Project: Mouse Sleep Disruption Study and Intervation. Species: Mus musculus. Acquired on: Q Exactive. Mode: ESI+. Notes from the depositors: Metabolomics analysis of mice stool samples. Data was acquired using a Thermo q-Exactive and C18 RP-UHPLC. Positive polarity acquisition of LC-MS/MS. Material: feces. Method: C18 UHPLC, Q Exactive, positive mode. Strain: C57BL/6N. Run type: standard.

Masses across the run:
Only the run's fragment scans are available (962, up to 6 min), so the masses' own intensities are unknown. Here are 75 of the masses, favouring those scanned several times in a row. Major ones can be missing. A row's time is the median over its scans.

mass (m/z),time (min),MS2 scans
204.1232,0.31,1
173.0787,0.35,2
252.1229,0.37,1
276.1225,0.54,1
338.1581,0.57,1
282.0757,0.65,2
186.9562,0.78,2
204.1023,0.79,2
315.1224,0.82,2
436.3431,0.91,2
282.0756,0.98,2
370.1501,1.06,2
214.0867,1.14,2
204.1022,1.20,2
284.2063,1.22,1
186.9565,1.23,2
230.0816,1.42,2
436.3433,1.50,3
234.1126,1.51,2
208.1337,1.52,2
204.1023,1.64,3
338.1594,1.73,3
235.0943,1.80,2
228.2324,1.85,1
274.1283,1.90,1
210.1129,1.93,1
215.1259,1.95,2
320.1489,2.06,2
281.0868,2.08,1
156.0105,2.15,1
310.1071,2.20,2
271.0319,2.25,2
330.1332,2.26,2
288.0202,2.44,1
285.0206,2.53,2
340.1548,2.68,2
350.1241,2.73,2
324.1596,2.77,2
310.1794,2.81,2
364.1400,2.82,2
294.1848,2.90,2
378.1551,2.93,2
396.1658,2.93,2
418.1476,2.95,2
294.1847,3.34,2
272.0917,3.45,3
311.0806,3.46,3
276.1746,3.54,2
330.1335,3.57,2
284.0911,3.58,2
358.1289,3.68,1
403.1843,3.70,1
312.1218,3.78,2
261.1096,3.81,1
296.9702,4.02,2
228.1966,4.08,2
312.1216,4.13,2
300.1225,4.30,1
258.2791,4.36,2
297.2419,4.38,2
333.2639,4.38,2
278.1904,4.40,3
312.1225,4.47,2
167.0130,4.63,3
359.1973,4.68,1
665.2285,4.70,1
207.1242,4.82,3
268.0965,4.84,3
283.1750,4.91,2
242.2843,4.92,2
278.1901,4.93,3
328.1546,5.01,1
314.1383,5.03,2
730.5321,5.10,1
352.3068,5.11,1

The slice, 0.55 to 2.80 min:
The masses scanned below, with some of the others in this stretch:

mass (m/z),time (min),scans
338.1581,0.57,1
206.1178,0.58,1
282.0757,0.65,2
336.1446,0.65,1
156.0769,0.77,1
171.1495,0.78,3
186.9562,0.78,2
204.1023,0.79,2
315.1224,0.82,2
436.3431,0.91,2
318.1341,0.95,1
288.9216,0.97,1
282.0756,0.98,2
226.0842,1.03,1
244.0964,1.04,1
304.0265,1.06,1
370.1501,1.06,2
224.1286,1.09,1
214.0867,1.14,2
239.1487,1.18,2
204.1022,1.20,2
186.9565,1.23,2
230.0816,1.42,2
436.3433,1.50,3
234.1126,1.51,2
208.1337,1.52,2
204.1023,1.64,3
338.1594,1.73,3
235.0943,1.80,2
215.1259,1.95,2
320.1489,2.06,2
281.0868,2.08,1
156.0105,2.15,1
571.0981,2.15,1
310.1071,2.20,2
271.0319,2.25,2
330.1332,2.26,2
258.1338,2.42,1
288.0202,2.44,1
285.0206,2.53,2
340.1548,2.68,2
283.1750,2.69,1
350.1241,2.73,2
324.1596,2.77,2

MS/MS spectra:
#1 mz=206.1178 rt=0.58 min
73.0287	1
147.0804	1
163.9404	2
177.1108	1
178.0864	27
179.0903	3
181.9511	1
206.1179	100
Neutral losses: C2H4 to 178.0864. Ion formula probably C12H16NO2+.

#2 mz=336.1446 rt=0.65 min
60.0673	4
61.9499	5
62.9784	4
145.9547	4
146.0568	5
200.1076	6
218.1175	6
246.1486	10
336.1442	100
Ion formula probably C17H22NO6+. Another ion of the same compound would help confirm this.

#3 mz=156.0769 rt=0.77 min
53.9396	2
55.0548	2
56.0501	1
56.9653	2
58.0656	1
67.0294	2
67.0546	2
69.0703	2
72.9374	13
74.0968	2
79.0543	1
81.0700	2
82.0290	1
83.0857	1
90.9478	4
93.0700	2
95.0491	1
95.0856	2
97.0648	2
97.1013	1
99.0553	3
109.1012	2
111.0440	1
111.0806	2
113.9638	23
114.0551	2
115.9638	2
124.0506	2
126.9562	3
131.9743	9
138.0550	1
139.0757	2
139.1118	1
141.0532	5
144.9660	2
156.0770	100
Likely formula C6H9N3O2 ([M+H]+, ion C6H10N3O2+).

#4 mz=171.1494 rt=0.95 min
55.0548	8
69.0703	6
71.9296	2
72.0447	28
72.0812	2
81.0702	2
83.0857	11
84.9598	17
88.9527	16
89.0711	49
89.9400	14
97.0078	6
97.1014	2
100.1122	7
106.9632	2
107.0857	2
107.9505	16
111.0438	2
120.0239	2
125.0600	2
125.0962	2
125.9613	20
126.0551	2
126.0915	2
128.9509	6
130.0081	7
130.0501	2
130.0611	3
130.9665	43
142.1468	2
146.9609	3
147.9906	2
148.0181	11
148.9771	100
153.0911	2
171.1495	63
Ion formula probably C9H19N2O+. Some main peaks are unassigned, so the spectrum may be mixed.

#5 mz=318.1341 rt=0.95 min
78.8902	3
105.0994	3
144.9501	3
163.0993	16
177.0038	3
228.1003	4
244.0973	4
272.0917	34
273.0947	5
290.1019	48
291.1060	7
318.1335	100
Neutral losses: C2H6O to 272.0917. Likely formula C17H19NO5 ([M+H]+, ion C17H20NO5+).

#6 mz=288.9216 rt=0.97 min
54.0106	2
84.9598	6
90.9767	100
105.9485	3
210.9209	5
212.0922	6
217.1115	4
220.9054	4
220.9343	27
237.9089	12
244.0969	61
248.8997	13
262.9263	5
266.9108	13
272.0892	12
Reads as inorganic or metal-containing ion.

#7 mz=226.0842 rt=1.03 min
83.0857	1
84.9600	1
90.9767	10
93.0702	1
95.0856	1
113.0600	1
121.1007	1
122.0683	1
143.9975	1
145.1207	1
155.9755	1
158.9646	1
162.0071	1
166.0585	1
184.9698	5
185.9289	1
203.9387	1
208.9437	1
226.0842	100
Ion formula probably C12H13NNaO2+. Another ion of the same compound would help confirm this.

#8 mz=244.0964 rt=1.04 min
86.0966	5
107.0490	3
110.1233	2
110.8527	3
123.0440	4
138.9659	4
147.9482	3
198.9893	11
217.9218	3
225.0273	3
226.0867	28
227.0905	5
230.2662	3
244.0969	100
Neutral losses: H2O to 226.0867. Likely formula C14H13NO3 ([M+H]+, ion C14H14NO3+).

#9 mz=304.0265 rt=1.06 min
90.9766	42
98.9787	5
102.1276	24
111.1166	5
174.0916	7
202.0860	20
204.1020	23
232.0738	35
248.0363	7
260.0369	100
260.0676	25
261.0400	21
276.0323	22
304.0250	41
Neutral losses: CO to 276.0323, CO2 to 260.0369. Low-mass fragments fit 102.1276 C6H16N+.

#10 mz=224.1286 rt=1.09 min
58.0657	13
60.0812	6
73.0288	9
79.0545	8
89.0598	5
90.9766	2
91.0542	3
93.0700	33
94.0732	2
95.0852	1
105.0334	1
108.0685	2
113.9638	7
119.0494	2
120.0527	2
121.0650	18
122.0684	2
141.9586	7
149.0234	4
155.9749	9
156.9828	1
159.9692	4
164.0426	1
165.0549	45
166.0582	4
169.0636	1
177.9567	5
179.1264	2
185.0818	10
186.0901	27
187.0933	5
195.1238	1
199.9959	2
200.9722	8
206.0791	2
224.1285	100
Neutral losses: C3H9N to 165.0549. Ion formula probably C12H18NO3+.

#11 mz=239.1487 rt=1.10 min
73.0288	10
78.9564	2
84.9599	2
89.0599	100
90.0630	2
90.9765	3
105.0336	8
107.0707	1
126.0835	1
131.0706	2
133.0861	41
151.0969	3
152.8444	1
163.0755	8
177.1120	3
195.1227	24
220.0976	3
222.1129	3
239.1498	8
Likely pentaethylene glycol, OCCOCCOCCOCCOCCO (C10H22O6, [M+H]+). Likely class: Organooxygen compounds.
Candidates for C10H22O6 [M+H]+, with the chance of each: pentaethylene glycol, OCCOCCOCCOCCOCCO, p=86%; none of these, p=14%

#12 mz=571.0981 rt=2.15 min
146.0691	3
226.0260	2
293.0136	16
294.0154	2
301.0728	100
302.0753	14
Tentative formulas, best first: C29H19N2O11+ 0.20.

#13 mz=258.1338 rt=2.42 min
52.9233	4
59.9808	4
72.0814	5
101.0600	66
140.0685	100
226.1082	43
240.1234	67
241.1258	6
Neutral losses: H2O to 240.1234, CH4O to 226.1082. Ion formula probably C12H20NO5+.
Candidates for C12H19NO5 [M+H]+, with the chance of each: COC(=O)CCCN(C)C(=O)C(C)=C(C)C(=O)O, p=6%; COC(=O)C1CCCN1C(=O)C(C)C(C)C(=O)O, p=4%; COC(=O)CCCNC(=O)C1C(C(=O)O)C1(C)C, p=3%; none of these, p=87%

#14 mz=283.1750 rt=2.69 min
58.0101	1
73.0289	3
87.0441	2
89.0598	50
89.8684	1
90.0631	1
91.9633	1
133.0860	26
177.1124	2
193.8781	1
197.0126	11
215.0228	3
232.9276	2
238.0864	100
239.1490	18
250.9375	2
Ion formula C12H27O7+; adduct and structure open. Some main peaks are unassigned, so the spectrum may be mixed.

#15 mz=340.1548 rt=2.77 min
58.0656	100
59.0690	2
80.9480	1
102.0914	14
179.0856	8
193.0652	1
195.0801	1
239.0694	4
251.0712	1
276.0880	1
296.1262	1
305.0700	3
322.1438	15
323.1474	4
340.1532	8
Neutral losses: H2O to 322.1438. Ion formula C20H22NO4+; adduct and structure open. This scan alone may not settle the call.

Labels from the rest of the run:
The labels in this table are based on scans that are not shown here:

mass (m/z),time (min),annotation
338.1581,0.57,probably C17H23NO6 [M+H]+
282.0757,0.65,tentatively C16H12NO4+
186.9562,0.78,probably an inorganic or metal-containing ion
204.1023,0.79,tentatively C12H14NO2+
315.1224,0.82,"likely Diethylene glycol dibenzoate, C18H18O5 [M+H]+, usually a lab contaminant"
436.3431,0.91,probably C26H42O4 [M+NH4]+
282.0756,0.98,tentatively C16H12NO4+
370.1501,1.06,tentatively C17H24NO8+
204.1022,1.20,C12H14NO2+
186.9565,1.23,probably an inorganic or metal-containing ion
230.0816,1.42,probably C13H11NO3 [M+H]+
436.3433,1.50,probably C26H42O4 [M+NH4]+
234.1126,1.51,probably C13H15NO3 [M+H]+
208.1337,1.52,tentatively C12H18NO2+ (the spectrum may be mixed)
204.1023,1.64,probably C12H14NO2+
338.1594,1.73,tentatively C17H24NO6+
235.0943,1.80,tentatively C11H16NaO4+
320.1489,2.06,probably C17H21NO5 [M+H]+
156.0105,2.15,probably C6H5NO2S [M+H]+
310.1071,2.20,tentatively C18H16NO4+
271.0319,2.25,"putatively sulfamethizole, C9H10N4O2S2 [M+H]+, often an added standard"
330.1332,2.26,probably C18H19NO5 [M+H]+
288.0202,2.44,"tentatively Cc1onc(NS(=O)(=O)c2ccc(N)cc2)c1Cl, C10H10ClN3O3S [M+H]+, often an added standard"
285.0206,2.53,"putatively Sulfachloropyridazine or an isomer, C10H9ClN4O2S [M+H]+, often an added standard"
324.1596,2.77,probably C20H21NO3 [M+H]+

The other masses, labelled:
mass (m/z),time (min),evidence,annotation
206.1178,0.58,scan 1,tentatively C12H16NO2+
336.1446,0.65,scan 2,tentatively C17H22NO6+
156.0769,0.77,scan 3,probably C6H9N3O2 [M+H]+
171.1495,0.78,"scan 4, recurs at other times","tentatively C9H19N2O+ (the spectrum may be mixed) (perhaps background, or a peak's tail)"
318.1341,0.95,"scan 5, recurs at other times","probably C17H19NO5 [M+H]+ (perhaps background, or a peak's tail)"
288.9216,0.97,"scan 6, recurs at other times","probably an inorganic or metal-containing ion (perhaps background, or a peak's tail)"
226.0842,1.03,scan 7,tentatively C12H13NNaO2+
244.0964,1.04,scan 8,probably C14H13NO3 [M+H]+
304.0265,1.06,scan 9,unassigned
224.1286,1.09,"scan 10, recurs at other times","tentatively C12H18NO3+ (perhaps background, or a peak's tail)"
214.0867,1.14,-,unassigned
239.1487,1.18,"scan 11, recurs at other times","likely pentaethylene glycol, C10H22O6 [M+H]+, usually a lab contaminant (perhaps background, or a peak's tail)"
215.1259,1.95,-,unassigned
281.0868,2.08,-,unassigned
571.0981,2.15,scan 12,unassigned
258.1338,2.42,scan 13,tentatively C12H20NO5+
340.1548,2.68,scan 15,probably C20H22NO4+
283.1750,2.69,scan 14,probably C12H27O7+ (the spectrum may be mixed)
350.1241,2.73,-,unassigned